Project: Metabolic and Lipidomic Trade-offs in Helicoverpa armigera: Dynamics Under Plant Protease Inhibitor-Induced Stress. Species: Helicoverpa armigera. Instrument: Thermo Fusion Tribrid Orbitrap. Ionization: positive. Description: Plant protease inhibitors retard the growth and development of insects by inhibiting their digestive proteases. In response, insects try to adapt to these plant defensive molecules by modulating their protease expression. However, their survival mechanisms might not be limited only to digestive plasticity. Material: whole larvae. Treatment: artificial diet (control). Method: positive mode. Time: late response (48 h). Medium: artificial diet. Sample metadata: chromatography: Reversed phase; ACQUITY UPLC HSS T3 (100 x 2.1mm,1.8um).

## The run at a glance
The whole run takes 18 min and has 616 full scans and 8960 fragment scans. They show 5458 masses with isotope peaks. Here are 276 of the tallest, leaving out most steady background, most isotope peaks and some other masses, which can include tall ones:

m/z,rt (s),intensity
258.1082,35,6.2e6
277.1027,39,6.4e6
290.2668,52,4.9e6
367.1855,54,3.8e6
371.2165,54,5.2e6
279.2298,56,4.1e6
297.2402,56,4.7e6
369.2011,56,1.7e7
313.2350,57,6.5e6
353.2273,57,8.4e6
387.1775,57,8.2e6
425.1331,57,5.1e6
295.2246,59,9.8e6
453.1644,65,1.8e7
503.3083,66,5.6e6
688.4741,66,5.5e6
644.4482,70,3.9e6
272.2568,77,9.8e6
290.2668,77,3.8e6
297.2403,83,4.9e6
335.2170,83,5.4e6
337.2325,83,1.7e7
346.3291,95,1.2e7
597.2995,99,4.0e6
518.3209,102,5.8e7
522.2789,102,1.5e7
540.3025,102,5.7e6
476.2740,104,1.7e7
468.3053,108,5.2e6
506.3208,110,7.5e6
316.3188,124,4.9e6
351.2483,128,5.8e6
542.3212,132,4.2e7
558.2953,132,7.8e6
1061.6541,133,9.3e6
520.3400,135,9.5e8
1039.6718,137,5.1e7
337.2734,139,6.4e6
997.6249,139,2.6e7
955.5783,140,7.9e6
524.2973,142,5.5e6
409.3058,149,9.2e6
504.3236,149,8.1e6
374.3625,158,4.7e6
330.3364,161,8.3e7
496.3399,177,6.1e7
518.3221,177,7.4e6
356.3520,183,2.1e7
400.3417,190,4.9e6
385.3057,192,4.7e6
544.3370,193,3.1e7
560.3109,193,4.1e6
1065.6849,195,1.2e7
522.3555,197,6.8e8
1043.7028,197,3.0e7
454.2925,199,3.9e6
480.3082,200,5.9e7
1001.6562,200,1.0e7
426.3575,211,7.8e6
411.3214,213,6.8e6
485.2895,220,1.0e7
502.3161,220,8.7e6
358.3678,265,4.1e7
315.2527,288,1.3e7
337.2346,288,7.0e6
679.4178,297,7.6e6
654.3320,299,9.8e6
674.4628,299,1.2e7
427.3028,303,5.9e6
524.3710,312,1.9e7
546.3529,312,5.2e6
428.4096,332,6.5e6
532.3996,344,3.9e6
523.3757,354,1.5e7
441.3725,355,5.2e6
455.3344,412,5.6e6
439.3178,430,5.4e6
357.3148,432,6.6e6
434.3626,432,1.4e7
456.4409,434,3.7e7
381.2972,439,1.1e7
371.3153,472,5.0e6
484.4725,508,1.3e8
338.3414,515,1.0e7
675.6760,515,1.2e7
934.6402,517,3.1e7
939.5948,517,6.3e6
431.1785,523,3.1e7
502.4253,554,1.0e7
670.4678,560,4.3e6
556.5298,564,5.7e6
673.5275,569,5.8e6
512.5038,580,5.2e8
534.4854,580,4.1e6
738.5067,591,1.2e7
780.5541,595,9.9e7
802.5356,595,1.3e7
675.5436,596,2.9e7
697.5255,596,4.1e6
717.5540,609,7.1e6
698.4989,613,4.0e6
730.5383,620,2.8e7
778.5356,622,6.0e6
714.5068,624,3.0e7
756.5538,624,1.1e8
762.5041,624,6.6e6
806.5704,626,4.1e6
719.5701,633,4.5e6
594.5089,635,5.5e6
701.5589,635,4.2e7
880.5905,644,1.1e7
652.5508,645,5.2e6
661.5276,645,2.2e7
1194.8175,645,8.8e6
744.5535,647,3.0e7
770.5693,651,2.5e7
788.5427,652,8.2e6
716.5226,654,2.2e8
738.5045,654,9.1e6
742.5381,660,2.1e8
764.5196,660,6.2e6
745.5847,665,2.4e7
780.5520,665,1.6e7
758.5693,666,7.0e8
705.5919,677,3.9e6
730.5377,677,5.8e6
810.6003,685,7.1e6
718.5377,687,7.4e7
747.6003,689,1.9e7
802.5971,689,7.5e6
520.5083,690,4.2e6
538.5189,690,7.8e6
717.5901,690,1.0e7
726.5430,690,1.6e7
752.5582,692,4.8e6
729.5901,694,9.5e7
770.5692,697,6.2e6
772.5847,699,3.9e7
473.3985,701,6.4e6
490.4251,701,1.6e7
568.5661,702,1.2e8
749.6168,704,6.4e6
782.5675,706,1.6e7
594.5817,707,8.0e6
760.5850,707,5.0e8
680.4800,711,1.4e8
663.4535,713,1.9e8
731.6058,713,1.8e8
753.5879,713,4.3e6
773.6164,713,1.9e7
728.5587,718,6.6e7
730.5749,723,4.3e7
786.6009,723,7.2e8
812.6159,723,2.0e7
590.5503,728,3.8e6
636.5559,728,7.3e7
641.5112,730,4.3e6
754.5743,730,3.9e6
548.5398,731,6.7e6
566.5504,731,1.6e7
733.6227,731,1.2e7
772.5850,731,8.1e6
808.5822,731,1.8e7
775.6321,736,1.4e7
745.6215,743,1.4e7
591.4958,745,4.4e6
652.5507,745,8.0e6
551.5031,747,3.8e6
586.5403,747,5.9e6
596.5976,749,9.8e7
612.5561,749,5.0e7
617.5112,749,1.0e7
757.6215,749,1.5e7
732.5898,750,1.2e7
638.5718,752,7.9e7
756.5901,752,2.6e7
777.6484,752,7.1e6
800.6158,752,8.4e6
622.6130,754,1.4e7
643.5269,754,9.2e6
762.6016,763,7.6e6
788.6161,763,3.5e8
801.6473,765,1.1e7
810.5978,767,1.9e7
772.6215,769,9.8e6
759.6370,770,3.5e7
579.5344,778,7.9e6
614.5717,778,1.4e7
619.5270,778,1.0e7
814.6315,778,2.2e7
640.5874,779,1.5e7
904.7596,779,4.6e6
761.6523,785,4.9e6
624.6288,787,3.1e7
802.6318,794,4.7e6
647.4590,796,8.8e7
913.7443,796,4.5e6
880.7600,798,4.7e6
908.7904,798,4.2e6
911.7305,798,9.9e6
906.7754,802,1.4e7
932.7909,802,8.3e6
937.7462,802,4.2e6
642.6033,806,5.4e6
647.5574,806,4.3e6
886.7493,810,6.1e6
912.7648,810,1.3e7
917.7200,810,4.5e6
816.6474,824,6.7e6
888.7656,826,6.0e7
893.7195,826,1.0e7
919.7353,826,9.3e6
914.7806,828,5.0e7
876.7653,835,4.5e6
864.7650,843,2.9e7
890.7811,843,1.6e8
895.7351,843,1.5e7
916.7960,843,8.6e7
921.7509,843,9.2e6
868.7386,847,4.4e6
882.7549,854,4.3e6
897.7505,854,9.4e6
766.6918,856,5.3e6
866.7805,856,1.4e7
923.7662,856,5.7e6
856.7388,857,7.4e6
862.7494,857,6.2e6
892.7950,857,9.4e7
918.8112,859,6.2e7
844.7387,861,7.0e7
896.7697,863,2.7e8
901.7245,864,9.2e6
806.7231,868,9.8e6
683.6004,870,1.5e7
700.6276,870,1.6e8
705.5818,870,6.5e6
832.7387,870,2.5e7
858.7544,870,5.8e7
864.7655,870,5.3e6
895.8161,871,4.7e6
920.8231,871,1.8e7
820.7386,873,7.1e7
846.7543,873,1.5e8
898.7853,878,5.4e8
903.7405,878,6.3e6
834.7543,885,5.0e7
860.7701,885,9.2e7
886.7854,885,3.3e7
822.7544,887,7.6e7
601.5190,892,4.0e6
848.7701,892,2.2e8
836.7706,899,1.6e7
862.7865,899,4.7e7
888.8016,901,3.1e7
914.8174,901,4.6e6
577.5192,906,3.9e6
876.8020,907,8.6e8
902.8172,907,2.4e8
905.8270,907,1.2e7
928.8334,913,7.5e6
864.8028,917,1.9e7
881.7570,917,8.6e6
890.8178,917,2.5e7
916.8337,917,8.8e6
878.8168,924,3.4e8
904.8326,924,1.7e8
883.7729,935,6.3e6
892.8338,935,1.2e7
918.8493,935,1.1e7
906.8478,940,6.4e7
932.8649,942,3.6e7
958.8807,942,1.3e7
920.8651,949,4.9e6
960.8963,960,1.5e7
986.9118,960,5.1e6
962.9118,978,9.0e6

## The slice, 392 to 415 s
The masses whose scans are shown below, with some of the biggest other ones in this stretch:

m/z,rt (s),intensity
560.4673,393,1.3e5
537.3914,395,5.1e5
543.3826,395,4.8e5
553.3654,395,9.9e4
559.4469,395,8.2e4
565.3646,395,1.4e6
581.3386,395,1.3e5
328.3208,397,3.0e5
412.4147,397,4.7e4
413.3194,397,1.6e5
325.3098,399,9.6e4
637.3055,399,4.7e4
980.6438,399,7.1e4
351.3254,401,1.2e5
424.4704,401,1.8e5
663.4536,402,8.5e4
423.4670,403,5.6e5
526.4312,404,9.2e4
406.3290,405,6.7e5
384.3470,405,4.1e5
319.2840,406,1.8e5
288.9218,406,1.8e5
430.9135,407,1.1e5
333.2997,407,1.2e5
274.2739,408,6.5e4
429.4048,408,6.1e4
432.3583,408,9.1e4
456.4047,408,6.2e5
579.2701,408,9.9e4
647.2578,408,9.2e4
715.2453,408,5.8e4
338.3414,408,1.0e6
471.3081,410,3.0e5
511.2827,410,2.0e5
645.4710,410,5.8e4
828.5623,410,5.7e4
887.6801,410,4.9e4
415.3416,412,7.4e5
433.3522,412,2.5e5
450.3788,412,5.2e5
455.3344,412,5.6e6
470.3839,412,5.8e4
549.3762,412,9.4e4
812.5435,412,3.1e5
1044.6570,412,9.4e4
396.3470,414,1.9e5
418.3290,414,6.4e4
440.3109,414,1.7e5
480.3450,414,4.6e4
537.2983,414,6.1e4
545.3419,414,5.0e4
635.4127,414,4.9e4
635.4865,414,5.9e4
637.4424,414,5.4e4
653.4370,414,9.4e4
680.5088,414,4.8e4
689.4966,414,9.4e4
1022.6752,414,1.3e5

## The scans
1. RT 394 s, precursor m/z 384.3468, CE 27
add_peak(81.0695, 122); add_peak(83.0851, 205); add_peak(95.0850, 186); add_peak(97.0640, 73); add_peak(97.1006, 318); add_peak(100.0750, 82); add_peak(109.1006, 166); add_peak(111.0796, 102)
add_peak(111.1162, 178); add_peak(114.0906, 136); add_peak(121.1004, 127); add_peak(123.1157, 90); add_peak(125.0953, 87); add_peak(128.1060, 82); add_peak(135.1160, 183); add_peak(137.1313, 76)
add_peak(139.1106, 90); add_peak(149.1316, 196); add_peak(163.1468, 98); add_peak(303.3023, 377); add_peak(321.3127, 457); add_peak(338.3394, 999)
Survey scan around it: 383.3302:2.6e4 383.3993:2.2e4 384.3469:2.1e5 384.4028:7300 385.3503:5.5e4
Likely formula C23H45NO3 ([M+H]+, ion C23H46NO3+).
Peaks: 81.0695 C6H9+; 83.0851 C6H11+; 95.0850 C7H11+; 97.0640 C6H9O+; 97.1006 C7H13+; 100.0750 C5H10NO+; 109.1006 C8H13+; 111.0796 C7H11O+; 111.1162 C8H15+; 114.0906 C6H12NO+; 121.1004 C9H13+; 123.1157 C9H15+; 125.0953 C8H13O+; 128.1060 C7H14NO+; 135.1160 C10H15+; 137.1313 C10H17+; 139.1106 C9H15O+; 149.1316 C11H17+; 163.1468 C12H19+; 303.3023 C22H39+; 321.3127 C22H41O+ (CH5NO2 lost); 338.3394 C22H44NO+ (CH2O2 lost)
Possible structures for C23H45NO3 [M+H]+ (probability): 23-amino-23-oxotricosanoic acid, NC(=O)CCCCCCCCCCCCCCCCCCCCCC(=O)O (14%); not listed (86%)

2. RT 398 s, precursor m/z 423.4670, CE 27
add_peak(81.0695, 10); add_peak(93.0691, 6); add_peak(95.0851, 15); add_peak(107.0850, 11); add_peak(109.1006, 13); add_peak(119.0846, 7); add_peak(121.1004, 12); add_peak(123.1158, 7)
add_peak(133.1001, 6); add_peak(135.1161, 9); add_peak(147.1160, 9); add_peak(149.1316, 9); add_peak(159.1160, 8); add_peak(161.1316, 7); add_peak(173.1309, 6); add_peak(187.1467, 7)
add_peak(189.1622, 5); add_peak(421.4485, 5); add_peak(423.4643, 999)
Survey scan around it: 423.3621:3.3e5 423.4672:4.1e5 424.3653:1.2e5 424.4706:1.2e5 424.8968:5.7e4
Ion C28H59N2+; neutral C28H58N2, RDBE 1; structure open.
Peaks: 81.0695 C6H9+; 93.0691 C7H9+; 95.0851 C7H11+; 107.0850 C8H11+; 109.1006 C8H13+; 121.1004 C9H13+; 123.1158 C9H15+; 135.1161 C10H15+; 149.1316 C11H17+; 423.4643 C28H59N2+ precursor

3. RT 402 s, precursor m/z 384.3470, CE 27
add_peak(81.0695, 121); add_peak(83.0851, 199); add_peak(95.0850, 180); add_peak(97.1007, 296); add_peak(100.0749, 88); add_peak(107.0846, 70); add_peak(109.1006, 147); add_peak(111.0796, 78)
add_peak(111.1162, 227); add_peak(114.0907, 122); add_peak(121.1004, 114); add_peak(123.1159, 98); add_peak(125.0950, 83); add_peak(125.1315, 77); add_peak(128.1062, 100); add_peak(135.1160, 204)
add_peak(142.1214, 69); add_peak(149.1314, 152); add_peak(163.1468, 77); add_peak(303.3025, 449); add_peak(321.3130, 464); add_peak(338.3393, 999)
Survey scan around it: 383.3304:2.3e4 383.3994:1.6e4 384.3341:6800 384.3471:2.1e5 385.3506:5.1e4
Likely formula C23H45NO3 ([M+H]+, ion C23H46NO3+).
Peaks: 81.0695 C6H9+; 83.0851 C6H11+; 95.0850 C7H11+; 97.1007 C7H13+; 100.0749 C5H10NO+; 107.0846 C8H11+; 109.1006 C8H13+; 111.0796 C7H11O+; 111.1162 C8H15+; 114.0907 C6H12NO+; 121.1004 C9H13+; 123.1159 C9H15+; 125.0950 C8H13O+; 125.1315 C9H17+; 128.1062 C7H14NO+; 135.1160 C10H15+; 142.1214 C8H16NO+; 149.1314 C11H17+; 163.1468 C12H19+; 303.3025 C22H39+; 321.3130 C22H41O+ (CH5NO2 lost); 338.3393 C22H44NO+ (CH2O2 lost)
Possible structures for C23H45NO3 [M+H]+ (probability): 23-amino-23-oxotricosanoic acid, NC(=O)CCCCCCCCCCCCCCCCCCCCCC(=O)O (13%); not listed (87%)

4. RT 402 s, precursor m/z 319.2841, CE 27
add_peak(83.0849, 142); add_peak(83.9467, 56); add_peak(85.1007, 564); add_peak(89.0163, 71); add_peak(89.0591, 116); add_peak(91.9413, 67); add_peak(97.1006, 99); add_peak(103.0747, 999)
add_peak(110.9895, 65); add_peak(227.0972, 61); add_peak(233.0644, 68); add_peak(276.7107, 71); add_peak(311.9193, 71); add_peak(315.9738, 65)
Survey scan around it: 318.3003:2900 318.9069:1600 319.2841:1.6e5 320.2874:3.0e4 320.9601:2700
Likely formula C18H38O4 ([M+H]+, ion C18H39O4+). Likely class: Organooxygen compounds.
Peaks: 83.0849 C6H11+; 85.1007 C6H13+; 97.1006 C7H13+; 103.0747 C5H11O2+
Possible structures for C18H38O4 [M+H]+ (probability): 1-[2-[2-(2-methoxyethoxy)ethoxy]ethoxy]undecane, CCCCCCCCCCCOCCOCCOCCOC (11%); not listed (89%)

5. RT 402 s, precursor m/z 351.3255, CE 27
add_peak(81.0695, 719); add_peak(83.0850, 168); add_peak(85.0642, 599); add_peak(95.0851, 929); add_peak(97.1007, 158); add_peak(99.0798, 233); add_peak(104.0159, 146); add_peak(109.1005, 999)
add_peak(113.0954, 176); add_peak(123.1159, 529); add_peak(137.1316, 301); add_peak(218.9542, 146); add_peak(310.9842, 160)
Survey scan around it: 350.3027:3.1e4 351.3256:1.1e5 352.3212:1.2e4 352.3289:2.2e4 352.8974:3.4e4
Tentative composition C23H43O2+.
Peaks: 81.0695 C6H9+; 83.0850 C6H11+; 85.0642 C5H9O+; 95.0851 C7H11+; 97.1007 C7H13+; 99.0798 C6H11O+; 109.1005 C8H13+; 113.0954 C7H13O+; 123.1159 C9H15+; 137.1316 C10H17+

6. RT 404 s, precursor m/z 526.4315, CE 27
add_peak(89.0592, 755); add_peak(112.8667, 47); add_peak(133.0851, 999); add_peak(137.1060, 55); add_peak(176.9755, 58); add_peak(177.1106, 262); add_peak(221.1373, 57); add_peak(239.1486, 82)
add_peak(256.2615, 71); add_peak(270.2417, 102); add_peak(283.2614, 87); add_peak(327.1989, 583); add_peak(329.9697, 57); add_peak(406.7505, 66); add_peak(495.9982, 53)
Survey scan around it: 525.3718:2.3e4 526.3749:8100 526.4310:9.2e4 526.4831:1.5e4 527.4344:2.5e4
Likely formula C27H56O8 ([M+NH4]+, ion C27H60NO8+). Likely class: Organooxygen compounds.
Peaks: 239.1486 C10H23O6+; 256.2615 C16H34NO+; 270.2417 C16H32NO2+; 283.2614 C18H35O2+; 327.1989 C14H31O8+
Possible structures for C27H56O8 [M+NH4]+ (probability): CCCCCCCCCCCCCOCCOCCOCCOCCOCCOCCOCCO (19%); CCCCCCCCCCCC(C)OCCOCCOCCOCCOCCOCCOCCO (in silico) (10%); not listed (71%)

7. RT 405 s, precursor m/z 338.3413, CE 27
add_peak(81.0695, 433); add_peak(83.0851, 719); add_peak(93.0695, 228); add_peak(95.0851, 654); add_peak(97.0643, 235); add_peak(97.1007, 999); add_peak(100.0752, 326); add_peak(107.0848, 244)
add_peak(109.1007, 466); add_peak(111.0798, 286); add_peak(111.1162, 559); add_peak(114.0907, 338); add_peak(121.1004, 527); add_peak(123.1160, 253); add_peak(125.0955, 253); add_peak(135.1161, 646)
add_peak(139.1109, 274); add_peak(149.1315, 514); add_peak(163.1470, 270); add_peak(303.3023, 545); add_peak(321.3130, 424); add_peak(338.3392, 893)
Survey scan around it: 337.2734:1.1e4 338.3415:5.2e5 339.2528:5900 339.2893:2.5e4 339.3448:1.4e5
The ion is C22H44NO+. Likely class: Fatty Acyls. Possibly formed in the source.
Peaks: 81.0695 C6H9+; 83.0851 C6H11+; 93.0695 C7H9+; 95.0851 C7H11+; 97.0643 C6H9O+; 97.1007 C7H13+; 100.0752 C5H10NO+; 107.0848 C8H11+; 109.1007 C8H13+; 111.0798 C7H11O+; 111.1162 C8H15+; 114.0907 C6H12NO+; 121.1004 C9H13+; 123.1160 C9H15+; 125.0955 C8H13O+; 135.1161 C10H15+; 139.1109 C9H15O+; 149.1315 C11H17+; 163.1470 C12H19+; 303.3023 C22H39+ (H2O + NH3 lost); 321.3130 C22H41O+ (NH3 lost); 338.3392 C22H44NO+ precursor

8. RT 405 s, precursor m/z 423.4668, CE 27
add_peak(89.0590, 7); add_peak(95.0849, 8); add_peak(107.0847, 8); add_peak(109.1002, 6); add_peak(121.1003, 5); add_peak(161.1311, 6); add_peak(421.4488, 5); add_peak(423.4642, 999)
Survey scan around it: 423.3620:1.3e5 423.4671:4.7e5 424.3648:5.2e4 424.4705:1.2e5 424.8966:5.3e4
Tentative composition C28H59N2+.
Peaks: 95.0849 C7H11+; 107.0847 C8H11+; 109.1002 C8H13+; 121.1003 C9H13+; 423.4642 C28H59N2+ precursor
Possible structures for C28H58N2 [M+H]+ (probability): 1,2-di(undecyl)cyclohexane-1,2-diamine, CCCCCCCCCCCC1(N)CCCCC1(N)CCCCCCCCCCC (9%); 8-ethenyl-9-(2-ethyloctyl)hexadecane-7,10-diamine, C=CC(C(N)CCCCCC)C(CC(CC)CCCCCC)C(N)CCCCCC (4%); 2,2-didodecyl-1,3-diazinane, CCCCCCCCCCCCC1(CCCCCCCCCCCC)NCCCN1 (3%); not listed (84%)

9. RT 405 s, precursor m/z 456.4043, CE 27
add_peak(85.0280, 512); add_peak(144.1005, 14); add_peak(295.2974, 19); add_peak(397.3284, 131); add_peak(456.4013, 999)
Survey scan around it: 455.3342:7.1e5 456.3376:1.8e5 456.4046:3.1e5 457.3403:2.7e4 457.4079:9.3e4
acylcarnitine; CAR 20:0; C27H53NO4; [M+H]+.
Peaks: 85.0280 C4H5O2+; 397.3284 C24H45O4+ (C3H9N lost); 456.4013 C27H54NO4+ precursor

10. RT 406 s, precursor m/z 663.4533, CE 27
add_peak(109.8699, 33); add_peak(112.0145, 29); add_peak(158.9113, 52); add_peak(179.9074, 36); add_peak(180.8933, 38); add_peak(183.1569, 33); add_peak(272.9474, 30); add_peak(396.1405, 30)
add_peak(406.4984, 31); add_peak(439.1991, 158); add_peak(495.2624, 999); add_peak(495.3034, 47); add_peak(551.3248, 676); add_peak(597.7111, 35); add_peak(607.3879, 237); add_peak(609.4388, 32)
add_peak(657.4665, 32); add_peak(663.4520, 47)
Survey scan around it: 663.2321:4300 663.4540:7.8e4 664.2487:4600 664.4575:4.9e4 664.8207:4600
Likely Tris(2,4-di-tert-butylphenyl)phosphate, CC(C)(C)c1ccc(OP(=O)(Oc2ccc(C(C)(C)C)cc2C(C)(C)C)Oc2ccc(C(C)(C)C)cc2C(C)(C)C)c(C(C)(C)C)c1 or a close isomer (C42H63O4P, [M+H]+). Likely class: Organic phosphoric acids and derivatives.
Peaks: 439.1991 C26H32O4P+; 495.2624 C30H40O4P+; 551.3248 C34H48O4P+; 607.3879 C38H56O4P+ (C4H8 lost); 663.4520 C42H64O4P+ precursor
Possible structures for C42H63O4P [M+H]+ (probability): Tris(2,4-di-tert-butylphenyl)phosphate, CC(C)(C)c1ccc(OP(=O)(Oc2ccc(C(C)(C)C)cc2C(C)(C)C)Oc2ccc(C(C)(C)C)cc2C(C)(C)C)c(C(C)(C)C)c1 (39%); tris(3,5-ditert-butylphenyl) phosphate, CC(C)(C)c1cc(OP(=O)(Oc2cc(C(C)(C)C)cc(C(C)(C)C)c2)Oc2cc(C(C)(C)C)cc(C(C)(C)C)c2)cc(C(C)(C)C)c1 (4%); not listed (57%)

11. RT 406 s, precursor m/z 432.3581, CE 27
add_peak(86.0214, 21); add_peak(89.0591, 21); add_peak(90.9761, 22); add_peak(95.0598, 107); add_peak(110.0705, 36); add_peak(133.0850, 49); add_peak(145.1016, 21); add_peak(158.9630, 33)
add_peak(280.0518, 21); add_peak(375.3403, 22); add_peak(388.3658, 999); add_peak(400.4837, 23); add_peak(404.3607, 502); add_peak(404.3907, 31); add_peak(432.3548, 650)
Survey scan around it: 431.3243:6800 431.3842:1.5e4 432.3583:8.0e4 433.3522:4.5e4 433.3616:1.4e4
Losses from the precursor: CO to 404.3607, CO2 to 388.3658. Formula candidates: C26H46N3O2+, score 0.81. Top candidate: [M+H]+ of C26H45N3O2. If C26H46N3O2+: fragments: 404.3607 C25H46N3O+, 388.3658 C25H46N3+, 95.0598 C5H7N2+. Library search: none.

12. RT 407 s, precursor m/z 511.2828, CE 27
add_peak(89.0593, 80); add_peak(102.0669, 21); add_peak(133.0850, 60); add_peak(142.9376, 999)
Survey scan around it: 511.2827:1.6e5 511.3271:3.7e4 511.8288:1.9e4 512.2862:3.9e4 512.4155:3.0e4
By mass alone: 133.0850 C6H13O3+, 89.0593 C4H9O2+. No formula scored well. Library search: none.

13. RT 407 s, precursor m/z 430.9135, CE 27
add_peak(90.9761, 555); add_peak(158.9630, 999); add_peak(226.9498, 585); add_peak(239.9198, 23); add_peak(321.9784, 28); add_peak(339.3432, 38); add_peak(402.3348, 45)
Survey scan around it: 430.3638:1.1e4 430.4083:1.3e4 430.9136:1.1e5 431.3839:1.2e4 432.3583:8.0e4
Likely salt cluster ion.

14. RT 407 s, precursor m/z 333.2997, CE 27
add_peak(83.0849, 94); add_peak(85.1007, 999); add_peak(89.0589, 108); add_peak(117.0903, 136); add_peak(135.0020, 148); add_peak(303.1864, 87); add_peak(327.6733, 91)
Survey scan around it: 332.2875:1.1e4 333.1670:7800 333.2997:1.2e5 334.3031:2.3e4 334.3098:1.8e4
Likely formula C19H40O4 ([M+H]+, ion C19H41O4+).
Peaks: 83.0849 C6H11+; 85.1007 C6H13+; 117.0903 C6H13O2+
Possible structures for C19H40O4 [M+H]+ (probability): 1-[1-(1-decoxypropan-2-yloxy)propan-2-yloxy]propan-2-ol, CCCCCCCCCCOCC(C)OCC(C)OCC(C)O (26%); 2-[2-(2-tridecoxyethoxy)ethoxy]ethanol, CCCCCCCCCCCCCOCCOCCOCCO (11%); CC(CO)OCC(C)OCC(C)OC(C)(C)C(C)CC(C)(C)C (3%); not listed (60%)

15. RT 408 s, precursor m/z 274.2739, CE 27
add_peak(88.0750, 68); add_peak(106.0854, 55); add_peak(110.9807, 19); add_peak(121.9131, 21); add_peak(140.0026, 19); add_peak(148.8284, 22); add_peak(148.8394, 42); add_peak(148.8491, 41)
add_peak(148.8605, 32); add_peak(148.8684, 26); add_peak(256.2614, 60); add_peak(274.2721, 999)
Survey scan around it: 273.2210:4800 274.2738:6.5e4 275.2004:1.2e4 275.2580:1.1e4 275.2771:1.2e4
The ion is C16H36NO2+.

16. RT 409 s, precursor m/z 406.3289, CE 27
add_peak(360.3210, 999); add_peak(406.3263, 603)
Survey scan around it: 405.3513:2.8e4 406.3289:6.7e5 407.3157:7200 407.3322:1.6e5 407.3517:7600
Tentative composition C23H45NNaO3+. This scan alone may not settle the call.
Peaks: 360.3210 C22H43NNaO+ (CH2O2 lost); 406.3263 C23H45NNaO3+ precursor
Possible structures for C23H45NO3 [M+Na]+ (probability): Serinolamide A, CCCCCCCCCCCCCC=CCCC(=O)N(C)C(CO)COC (17%); not listed (83%)

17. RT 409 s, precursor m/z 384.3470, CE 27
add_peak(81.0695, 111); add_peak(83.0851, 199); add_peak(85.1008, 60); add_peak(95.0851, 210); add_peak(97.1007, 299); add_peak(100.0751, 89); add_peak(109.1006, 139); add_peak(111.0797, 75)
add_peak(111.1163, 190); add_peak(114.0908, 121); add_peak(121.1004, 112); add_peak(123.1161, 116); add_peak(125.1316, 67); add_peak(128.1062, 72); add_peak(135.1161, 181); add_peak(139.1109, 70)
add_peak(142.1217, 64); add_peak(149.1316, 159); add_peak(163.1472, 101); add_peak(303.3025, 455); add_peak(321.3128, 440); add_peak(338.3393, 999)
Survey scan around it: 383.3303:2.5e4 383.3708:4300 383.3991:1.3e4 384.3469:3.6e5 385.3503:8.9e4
Likely formula C23H45NO3 ([M+H]+, ion C23H46NO3+).
Peaks: 81.0695 C6H9+; 83.0851 C6H11+; 85.1008 C6H13+; 95.0851 C7H11+; 97.1007 C7H13+; 100.0751 C5H10NO+; 109.1006 C8H13+; 111.0797 C7H11O+; 111.1163 C8H15+; 114.0908 C6H12NO+; 121.1004 C9H13+; 123.1161 C9H15+; 125.1316 C9H17+; 128.1062 C7H14NO+; 135.1161 C10H15+; 139.1109 C9H15O+; 142.1217 C8H16NO+; 149.1316 C11H17+; 163.1472 C12H19+; 303.3025 C22H39+; 321.3128 C22H41O+ (CH5NO2 lost); 338.3393 C22H44NO+ (CH2O2 lost)
Possible structures for C23H45NO3 [M+H]+ (probability): 23-amino-23-oxotricosanoic acid, NC(=O)CCCCCCCCCCCCCCCCCCCCCC(=O)O (13%); not listed (87%)

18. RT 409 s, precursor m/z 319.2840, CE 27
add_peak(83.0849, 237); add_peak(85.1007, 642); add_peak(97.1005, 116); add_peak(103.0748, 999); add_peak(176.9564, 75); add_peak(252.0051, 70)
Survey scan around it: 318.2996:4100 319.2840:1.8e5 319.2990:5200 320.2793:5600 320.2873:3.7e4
Likely formula C18H38O4 ([M+H]+, ion C18H39O4+). Likely class: Organooxygen compounds.
Peaks: 83.0849 C6H11+; 85.1007 C6H13+; 97.1005 C7H13+; 103.0748 C5H11O2+
Possible structures for C18H38O4 [M+H]+ (probability): 1-[2-[2-(2-methoxyethoxy)ethoxy]ethoxy]undecane, CCCCCCCCCCCOCCOCCOCCOC (11%); not listed (89%)

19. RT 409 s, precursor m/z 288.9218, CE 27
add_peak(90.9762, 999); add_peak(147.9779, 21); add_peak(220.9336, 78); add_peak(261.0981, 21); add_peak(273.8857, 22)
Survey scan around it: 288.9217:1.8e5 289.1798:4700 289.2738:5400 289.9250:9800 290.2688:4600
Likely inorganic or metal-containing ion. This scan alone may not settle the call.

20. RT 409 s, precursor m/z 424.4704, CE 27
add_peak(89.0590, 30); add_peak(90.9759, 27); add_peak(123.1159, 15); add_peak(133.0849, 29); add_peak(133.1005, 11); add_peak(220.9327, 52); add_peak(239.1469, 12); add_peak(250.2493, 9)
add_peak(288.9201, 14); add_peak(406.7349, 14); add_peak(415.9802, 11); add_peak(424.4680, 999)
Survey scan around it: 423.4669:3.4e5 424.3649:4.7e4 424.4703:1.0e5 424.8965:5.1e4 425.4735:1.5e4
By mass alone: 133.1005 C10H13+, 123.1159 C9H15+, 89.0590 C4H9O2+. No formula scored well. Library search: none. The spectrum may be mixed.

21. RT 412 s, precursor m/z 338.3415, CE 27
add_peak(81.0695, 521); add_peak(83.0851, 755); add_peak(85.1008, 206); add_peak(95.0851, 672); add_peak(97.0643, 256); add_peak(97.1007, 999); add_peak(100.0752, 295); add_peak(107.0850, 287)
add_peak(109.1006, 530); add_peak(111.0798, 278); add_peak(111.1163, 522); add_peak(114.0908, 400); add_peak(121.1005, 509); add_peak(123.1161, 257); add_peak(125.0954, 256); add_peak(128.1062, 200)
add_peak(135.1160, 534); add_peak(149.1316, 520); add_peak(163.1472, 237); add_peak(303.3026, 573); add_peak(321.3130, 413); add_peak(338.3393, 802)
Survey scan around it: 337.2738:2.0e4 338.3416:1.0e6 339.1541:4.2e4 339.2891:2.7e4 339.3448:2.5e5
The ion is C22H44NO+. Likely class: Fatty Acyls. Possibly formed in the source.
Peaks: 81.0695 C6H9+; 83.0851 C6H11+; 85.1008 C6H13+; 95.0851 C7H11+; 97.0643 C6H9O+; 97.1007 C7H13+; 100.0752 C5H10NO+; 107.0850 C8H11+; 109.1006 C8H13+; 111.0798 C7H11O+; 111.1163 C8H15+; 114.0908 C6H12NO+; 121.1005 C9H13+; 123.1161 C9H15+; 125.0954 C8H13O+; 128.1062 C7H14NO+; 135.1160 C10H15+; 149.1316 C11H17+; 163.1472 C12H19+; 303.3026 C22H39+ (H2O + NH3 lost); 321.3130 C22H41O+ (NH3 lost); 338.3393 C22H44NO+ precursor

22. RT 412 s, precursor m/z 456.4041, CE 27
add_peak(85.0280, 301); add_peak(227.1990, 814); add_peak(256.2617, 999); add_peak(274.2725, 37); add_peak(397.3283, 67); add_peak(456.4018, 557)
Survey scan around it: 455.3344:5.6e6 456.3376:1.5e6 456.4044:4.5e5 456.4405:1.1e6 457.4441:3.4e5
The ion is C27H54NO4+. Likely class: Fatty Acyls.
Peaks: 85.0280 C4H5O2+; 227.1990 C14H27O2+; 256.2617 C16H34NO+; 397.3283 C24H45O4+ (C3H9N lost); 456.4018 C27H54NO4+ precursor

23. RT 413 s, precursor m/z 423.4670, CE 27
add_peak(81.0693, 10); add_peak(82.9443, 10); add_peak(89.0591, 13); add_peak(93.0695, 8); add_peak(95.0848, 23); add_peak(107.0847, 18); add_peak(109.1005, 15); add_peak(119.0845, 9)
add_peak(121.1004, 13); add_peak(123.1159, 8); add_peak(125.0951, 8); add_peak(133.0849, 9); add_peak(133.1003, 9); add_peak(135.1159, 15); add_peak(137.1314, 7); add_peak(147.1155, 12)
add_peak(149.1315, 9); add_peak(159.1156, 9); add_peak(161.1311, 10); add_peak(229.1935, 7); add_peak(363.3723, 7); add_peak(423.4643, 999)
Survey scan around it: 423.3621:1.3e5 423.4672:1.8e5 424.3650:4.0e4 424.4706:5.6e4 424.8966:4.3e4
By mass alone: 161.1311 C12H17+, 159.1156 C12H15+, 149.1315 C11H17+, 147.1155 C11H15+, 137.1314 C10H17+, 135.1159 C10H15+, 133.1003 C10H13+, 123.1159 C9H15+, 121.1004 C9H13+, 119.0845 C9H11+, 109.1005 C8H13+, 107.0847 C8H11+, 95.0848 C7H11+, 93.0695 C7H9+, 89.0591 C4H9O2+, 81.0693 C6H9+. No formula scored well. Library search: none. The spectrum may be mixed.

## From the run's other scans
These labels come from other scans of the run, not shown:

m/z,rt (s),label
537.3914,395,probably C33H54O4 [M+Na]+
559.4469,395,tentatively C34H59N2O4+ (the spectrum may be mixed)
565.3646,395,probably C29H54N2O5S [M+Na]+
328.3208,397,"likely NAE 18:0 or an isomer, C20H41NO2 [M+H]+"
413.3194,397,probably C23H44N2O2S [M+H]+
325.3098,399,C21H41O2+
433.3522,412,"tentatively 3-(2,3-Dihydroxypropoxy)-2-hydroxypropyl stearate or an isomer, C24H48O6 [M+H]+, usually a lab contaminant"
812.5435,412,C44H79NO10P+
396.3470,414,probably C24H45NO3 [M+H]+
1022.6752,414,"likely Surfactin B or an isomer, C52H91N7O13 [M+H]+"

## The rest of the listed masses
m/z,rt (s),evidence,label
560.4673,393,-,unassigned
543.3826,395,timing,probably [M+H]+ of the molecule that gives 565.3646 (C29H54N2O5S)
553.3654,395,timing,probably [M+K]+ of the molecule that gives 537.3914 (C33H54O4)
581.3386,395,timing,probably [M+K]+ of the molecule that gives 565.3646 (C29H54N2O5S)
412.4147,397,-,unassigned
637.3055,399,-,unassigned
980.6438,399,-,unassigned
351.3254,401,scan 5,tentatively C23H43O2+
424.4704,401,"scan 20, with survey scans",probably an isotope peak of 423.4670
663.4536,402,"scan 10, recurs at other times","likely Tris(2,4-di-tert-butylphenyl)phosphate or an isomer, C42H63O4P [M+H]+, usually a lab contaminant (perhaps background, or a peak's tail)"
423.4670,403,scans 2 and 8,C28H59N2+
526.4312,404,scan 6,probably C27H56O8 [M+NH4]+
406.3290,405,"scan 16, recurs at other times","tentatively C23H45NNaO3+ (perhaps background, or a peak's tail)"
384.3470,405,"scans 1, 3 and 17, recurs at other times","probably C23H45NO3 [M+H]+ (perhaps background, or a peak's tail)"
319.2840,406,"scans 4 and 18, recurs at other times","probably C18H38O4 [M+H]+ (perhaps background, or a peak's tail)"
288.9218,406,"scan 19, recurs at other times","probably an inorganic or metal-containing ion (perhaps background, or a peak's tail)"
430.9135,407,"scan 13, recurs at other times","probably a salt cluster ion (perhaps background, or a peak's tail)"
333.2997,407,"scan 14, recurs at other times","probably C19H40O4 [M+H]+ (perhaps background, or a peak's tail)"
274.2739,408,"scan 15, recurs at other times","probably C16H36NO2+ (perhaps background, or a peak's tail)"
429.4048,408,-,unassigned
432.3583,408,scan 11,unassigned
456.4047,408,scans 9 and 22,"CAR 20:0, C27H53NO4 [M+H]+"
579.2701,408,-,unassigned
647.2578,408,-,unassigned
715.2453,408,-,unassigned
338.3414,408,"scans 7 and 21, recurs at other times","C22H44NO+ (perhaps background, or a peak's tail)"
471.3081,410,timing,"probably [M+K]+ of the molecule that gives 433.3522 (C24H48O6), usually a lab contaminant"
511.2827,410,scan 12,unassigned
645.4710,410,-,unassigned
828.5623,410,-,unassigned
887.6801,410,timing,"probably [2M+Na]+ of the molecule that gives 433.3522 (C24H48O6), usually a lab contaminant"
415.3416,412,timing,"probably [M+H-H2O]+ of the molecule that gives 433.3522 (C24H48O6), usually a lab contaminant"
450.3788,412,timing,"probably [M+NH4]+ of the molecule that gives 433.3522 (C24H48O6), usually a lab contaminant"
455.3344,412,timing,"probably [M+Na]+ of the molecule that gives 433.3522 (C24H48O6), usually a lab contaminant"
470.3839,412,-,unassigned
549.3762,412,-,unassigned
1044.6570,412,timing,probably [M+Na]+ of the molecule that gives 1022.6752 (likely Surfactin B or an isomer)
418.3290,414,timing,probably [M+Na]+ of the molecule that gives 396.3470 (C24H45NO3)
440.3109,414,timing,probably [M+2Na-H]+ of the molecule that gives 396.3470 (C24H45NO3)
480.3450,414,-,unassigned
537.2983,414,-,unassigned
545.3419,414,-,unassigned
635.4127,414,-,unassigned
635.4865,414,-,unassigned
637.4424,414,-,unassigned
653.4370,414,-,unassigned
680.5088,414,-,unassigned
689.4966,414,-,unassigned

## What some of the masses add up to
- At 395 s, 3 masses probably come from one molecule, C29H54N2O5S: 565.3646 [M+Na]+, 543.3826 [M+H]+ and 581.3386 [M+K]+.
- At 395 s, 2 masses probably come from one molecule, C33H54O4: 537.3914 [M+Na]+ and 553.3654 [M+K]+.
- At 412 s, 6 masses probably come from one molecule, tentatively 3-(2,3-Dihydroxypropoxy)-2-hydroxypropyl stearate or an isomer (C24H48O6), usually a lab contaminant: 433.3522 [M+H]+, 455.3344 [M+Na]+, 450.3788 [M+NH4]+, 471.3081 [M+K]+, 415.3416 [M+H-H2O]+ and 887.6801 [2M+Na]+.
- At 414 s, 2 masses probably come from one molecule, likely Surfactin B or an isomer (C52H91N7O13): 1022.6752 [M+H]+ and 1044.6570 [M+Na]+.
- At 414 s, 3 masses probably come from one molecule, C24H45NO3: 396.3470 [M+H]+, 418.3290 [M+Na]+ and 440.3109 [M+2Na-H]+.